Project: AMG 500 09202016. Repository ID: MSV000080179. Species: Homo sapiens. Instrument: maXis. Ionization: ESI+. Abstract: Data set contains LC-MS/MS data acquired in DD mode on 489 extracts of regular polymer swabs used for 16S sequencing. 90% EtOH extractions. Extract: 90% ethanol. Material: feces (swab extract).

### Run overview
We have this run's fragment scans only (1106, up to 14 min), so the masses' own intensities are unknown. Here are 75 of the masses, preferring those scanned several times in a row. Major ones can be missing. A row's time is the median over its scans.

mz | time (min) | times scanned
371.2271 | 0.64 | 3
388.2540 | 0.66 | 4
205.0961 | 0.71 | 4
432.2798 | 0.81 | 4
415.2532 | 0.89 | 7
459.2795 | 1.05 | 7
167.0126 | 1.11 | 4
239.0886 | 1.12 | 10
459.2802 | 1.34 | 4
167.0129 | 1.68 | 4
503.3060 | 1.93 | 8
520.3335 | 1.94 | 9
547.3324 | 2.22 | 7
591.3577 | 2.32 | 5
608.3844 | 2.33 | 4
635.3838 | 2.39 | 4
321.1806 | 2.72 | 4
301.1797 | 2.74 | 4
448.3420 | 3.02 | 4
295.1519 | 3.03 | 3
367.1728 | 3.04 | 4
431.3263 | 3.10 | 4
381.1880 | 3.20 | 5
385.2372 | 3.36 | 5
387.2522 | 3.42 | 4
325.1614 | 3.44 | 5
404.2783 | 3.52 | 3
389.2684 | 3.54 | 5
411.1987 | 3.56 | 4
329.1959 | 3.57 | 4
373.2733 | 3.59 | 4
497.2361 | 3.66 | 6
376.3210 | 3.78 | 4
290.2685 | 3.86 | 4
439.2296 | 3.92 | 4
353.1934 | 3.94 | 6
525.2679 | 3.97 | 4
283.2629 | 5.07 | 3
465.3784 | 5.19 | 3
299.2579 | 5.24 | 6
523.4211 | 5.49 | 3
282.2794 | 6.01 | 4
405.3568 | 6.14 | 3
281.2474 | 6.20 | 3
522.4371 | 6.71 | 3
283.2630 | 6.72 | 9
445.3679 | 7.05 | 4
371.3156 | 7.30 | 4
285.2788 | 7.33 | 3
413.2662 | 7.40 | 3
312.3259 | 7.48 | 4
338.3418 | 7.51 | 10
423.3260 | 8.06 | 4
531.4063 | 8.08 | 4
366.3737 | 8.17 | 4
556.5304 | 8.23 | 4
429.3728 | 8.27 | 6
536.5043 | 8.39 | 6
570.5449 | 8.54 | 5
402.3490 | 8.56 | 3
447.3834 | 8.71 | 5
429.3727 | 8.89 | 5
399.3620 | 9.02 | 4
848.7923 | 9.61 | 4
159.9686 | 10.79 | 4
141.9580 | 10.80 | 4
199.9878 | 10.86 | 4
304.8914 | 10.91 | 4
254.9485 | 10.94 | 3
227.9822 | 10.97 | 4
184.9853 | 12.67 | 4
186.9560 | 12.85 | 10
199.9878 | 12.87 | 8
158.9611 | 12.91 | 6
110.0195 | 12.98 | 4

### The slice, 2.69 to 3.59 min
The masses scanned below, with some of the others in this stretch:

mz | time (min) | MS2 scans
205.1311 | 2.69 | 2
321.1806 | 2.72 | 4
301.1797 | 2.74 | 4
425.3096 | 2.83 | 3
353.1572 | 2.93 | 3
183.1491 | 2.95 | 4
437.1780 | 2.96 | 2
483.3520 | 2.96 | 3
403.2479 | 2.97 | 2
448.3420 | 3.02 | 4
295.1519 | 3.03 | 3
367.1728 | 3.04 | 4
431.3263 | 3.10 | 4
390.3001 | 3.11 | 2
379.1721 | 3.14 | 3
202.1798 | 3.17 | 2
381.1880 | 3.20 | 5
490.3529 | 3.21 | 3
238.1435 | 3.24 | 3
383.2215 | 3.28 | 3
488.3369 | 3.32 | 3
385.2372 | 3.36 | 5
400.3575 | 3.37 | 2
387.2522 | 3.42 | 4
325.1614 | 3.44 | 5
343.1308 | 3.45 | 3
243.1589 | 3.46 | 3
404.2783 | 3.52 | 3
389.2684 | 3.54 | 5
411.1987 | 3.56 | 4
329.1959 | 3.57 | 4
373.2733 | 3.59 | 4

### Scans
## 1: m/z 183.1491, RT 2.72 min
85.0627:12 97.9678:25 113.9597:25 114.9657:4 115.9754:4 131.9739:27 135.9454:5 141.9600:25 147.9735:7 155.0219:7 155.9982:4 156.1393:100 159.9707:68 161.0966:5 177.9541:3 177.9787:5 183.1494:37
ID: Composition C10H19N2O+; not identified further. This scan alone may not settle the call. Much of the strong signal is not assigned to this ion.

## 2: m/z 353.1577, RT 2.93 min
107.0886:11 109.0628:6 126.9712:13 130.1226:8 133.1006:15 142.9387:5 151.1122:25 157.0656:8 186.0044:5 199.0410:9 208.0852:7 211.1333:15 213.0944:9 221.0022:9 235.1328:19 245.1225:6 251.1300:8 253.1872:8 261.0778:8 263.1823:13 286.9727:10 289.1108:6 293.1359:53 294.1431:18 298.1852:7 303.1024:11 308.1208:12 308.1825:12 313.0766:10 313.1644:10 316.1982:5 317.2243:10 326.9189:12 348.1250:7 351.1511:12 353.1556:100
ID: Best ion formula, uncertain: C16H26NaO7+. This scan alone may not settle the call.

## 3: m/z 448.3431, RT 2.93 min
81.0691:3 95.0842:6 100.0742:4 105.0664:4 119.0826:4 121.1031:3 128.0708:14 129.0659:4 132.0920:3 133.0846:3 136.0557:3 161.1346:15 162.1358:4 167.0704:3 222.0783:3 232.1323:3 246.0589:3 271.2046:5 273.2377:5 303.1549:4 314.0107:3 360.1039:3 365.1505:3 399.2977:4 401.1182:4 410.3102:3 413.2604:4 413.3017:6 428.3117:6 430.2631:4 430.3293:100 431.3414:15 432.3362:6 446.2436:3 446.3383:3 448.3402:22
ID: Best ion formula, uncertain: C27H46NO4+.
Peak formulas, by exact mass:
- 128.0708 = C6H10NO2+
- 271.2046 = C19H27O+
- 430.3293 = C27H44NO3+

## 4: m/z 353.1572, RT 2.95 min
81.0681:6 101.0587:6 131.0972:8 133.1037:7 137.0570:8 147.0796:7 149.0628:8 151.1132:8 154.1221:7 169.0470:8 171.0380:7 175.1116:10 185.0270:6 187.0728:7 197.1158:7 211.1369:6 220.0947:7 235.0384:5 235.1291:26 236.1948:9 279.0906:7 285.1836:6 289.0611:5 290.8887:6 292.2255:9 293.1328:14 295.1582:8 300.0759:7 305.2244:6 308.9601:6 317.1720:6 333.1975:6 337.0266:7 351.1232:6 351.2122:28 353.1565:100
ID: Best ion formula, uncertain: C16H26NaO7+. This scan alone may not settle the call.

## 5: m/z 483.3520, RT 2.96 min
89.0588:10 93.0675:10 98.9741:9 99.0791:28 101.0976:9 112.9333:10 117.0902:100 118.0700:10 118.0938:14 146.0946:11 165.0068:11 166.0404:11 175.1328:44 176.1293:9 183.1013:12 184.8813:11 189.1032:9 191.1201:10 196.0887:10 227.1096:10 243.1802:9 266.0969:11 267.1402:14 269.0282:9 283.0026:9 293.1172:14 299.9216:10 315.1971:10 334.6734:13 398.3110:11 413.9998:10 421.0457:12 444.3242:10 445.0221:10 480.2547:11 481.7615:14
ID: Likely PPG (8), CC(O)COC(C)COC(C)COC(C)COC(C)COC(C)COC(C)COC(C)CO (C24H50O9, [M+H]+).

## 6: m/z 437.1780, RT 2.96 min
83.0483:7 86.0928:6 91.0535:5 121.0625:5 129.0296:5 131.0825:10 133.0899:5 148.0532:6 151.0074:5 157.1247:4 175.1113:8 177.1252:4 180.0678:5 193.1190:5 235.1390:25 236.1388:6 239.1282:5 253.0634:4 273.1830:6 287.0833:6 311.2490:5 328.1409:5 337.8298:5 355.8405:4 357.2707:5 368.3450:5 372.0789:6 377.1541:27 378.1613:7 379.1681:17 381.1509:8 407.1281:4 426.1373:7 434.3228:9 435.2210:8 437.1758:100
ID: Best ion formula, uncertain: C20H30NaO9+. This scan alone may not settle the call.

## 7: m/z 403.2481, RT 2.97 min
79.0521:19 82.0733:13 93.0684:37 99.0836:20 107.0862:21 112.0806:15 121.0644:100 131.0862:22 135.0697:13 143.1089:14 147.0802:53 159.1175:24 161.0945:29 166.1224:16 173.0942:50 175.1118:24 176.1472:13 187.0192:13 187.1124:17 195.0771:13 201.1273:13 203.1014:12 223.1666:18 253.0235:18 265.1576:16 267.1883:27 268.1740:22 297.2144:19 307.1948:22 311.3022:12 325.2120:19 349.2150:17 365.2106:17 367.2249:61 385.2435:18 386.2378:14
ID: Composition C24H35O5+; not identified further.

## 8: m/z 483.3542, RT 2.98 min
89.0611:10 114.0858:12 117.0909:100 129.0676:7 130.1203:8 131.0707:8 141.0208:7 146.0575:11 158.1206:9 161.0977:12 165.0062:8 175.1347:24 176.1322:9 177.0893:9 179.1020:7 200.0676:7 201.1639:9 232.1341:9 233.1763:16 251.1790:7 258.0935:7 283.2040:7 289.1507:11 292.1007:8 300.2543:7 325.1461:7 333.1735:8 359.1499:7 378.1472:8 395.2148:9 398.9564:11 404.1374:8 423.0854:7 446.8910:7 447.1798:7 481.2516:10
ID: Likely PPG (8), CC(O)COC(C)COC(C)COC(C)COC(C)COC(C)COC(C)COC(C)CO (C24H50O9, [M+H]+). This scan alone may not settle the call.
Candidates for C24H50O9 [M+H]+, with the chance of each:
- PPG (8), CC(O)COC(C)COC(C)COC(C)COC(C)COC(C)COC(C)COC(C)CO 0.77
- CC(O)COC(C)COC(C)COC(C)COCC(C)OCC(C)OCC(C)OCC(C)O 0.03
- something else 0.20
Peak formulas, by exact mass:
- 117.0909 = C6H13O2+
- 131.0707 = C6H11O3+
- 201.1639 = C15H21+
- 251.1790 = C19H23+

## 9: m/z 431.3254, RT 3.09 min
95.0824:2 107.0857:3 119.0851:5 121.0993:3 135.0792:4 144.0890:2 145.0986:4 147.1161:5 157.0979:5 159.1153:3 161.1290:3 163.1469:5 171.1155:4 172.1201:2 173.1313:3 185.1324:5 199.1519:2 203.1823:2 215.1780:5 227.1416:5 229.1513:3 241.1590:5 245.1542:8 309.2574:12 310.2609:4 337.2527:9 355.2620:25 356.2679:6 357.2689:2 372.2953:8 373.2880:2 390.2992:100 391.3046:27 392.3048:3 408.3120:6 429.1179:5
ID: Best ion formula, uncertain: C26H43N2O3+. Another ion of the same compound would help confirm this.
Peak formulas, by exact mass:
- 119.0851 = C9H11+
- 147.1161 = C11H15+
- 157.0979 = C7H13N2O2+
- 185.1324 = C14H17+
- 215.1780 = C16H23+
- 227.1416 = C16H19O+
- 241.1590 = C17H21O+
- 245.1542 = C16H21O2+
- 309.2574 = C23H33+
- 337.2527 = C24H33O+
- 355.2620 = C24H35O2+
- 390.2992 = C24H40NO3+

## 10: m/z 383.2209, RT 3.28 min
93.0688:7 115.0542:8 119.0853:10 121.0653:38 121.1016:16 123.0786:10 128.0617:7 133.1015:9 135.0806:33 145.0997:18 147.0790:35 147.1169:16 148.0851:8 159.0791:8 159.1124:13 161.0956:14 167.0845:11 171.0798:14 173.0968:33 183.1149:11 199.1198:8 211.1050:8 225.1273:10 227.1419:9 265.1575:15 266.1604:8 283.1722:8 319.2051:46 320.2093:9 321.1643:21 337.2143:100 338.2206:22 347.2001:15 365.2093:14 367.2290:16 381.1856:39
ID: Composition C24H31O4+; not identified further.
Peak formulas, by exact mass:
- 93.0688 = C7H9+
- 115.0542 = C9H7+
- 119.0853 = C9H11+
- 121.0653 = C8H9O+
- 121.1016 = C9H13+
- 133.1015 = C10H13+
- 135.0806 = C9H11O+
- 147.1169 = C11H15+
- 161.0956 = C11H13O+
- 167.0845 = C13H11+
- 171.0798 = C12H11O+
- 173.0968 = C12H13O+
- 225.1273 = C16H17O+
- 227.1419 = C16H19O+
- 265.1575 = C19H21O+
- 319.2051 = C23H27O+
- 337.2143 = C23H29O2+
- 347.2001 = C24H27O2+
- 365.2093 = C24H29O3+

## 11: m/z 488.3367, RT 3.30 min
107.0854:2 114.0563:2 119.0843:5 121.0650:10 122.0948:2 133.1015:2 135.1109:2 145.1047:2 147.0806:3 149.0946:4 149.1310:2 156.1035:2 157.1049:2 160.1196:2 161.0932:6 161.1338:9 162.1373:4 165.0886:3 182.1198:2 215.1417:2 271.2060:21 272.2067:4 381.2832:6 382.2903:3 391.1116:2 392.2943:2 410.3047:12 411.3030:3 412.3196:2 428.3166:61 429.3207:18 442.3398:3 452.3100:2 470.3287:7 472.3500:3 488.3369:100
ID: Ion C29H46NO5+, likely [M+H]+ of C29H45NO5; structure open. Class: Steroids and steroid derivatives.
Peak formulas, by exact mass:
- 121.0650 = C8H9O+
- 147.0806 = C10H11O+
- 271.2060 = C19H27O+
- 410.3047 = C27H40NO2+
- 428.3166 = C27H42NO3+
- 488.3369 = precursor

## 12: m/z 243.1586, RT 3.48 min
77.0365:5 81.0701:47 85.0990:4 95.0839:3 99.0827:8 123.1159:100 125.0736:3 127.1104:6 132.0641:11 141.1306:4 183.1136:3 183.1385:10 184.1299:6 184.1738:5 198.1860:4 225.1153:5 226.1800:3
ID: Ion C13H23O4+, likely [M+H]+ of C13H22O4; structure open. This scan alone may not settle the call.
Peak formulas, by exact mass:
- 81.0701 = C6H9+
- 123.1159 = C9H15+
- 183.1385 = C11H19O2+

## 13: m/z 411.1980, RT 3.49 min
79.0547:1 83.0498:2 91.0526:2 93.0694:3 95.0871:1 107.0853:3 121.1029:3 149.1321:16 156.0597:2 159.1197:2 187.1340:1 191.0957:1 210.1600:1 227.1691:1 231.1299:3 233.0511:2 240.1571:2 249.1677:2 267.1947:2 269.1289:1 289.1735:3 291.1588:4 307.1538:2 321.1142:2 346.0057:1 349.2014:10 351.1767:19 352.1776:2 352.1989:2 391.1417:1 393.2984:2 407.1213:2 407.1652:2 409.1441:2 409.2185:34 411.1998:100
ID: Ion C19H32NaO8+, likely [M+Na]+ of C19H32O8; structure open.

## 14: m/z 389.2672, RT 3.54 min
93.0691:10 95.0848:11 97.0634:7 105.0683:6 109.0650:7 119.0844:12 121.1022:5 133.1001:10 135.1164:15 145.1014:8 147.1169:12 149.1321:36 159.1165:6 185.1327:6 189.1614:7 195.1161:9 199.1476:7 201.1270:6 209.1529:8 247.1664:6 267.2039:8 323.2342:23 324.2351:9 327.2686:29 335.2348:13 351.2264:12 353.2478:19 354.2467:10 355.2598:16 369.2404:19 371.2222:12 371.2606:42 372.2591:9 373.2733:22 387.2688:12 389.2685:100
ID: Best ion formula, uncertain: C24H37O4+.

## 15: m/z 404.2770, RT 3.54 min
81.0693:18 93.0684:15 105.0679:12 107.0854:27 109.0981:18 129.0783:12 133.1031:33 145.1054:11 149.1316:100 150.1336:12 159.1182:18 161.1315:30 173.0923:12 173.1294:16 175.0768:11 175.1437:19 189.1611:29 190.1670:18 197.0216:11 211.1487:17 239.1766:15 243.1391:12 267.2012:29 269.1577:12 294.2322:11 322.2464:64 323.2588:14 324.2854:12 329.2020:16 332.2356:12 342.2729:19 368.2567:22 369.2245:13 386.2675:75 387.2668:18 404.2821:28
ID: Best ion formula, uncertain: C22H39NNaO4+.
Peak formulas, by exact mass:
- 81.0693 = C6H9+
- 107.0854 = C8H11+
- 149.1316 = C11H17+
- 161.1315 = C12H17+
- 211.1487 = C16H19+
- 323.2588 = C20H35O3+
- 386.2675 = C22H37NNaO3+

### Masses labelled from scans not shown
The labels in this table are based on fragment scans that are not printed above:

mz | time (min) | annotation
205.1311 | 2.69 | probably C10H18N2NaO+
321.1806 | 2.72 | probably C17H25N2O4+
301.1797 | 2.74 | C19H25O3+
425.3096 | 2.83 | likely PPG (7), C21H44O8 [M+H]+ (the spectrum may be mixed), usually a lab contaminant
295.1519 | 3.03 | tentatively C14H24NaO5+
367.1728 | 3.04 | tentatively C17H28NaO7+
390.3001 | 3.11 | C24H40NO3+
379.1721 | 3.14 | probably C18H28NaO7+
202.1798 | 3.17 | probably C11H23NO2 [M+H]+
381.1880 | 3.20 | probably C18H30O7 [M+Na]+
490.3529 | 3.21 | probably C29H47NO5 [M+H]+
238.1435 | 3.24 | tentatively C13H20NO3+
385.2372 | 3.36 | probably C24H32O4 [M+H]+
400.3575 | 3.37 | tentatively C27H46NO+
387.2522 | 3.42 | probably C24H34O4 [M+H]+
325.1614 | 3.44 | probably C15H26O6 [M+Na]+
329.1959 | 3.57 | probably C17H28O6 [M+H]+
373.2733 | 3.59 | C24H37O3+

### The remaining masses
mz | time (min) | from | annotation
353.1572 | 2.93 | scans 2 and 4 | tentatively C16H26NaO7+
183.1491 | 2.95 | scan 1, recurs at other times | probably C10H19N2O+ (the spectrum may be mixed) (perhaps background, or a peak's tail)
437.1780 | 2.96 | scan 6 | tentatively C20H30NaO9+
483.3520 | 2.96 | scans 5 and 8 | likely PPG (8), C24H50O9 [M+H]+, usually a lab contaminant
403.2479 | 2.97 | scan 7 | probably C24H35O5+
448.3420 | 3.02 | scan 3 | tentatively C27H46NO4+
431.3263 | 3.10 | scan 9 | tentatively C26H43N2O3+
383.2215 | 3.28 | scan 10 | C24H31O4+
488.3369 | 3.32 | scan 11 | probably C29H45NO5 [M+H]+
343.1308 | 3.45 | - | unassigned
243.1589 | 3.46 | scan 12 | probably C13H22O4 [M+H]+
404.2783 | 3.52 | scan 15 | tentatively C22H39NNaO4+
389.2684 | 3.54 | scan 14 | tentatively C24H37O4+
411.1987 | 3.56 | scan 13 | probably C19H32O8 [M+Na]+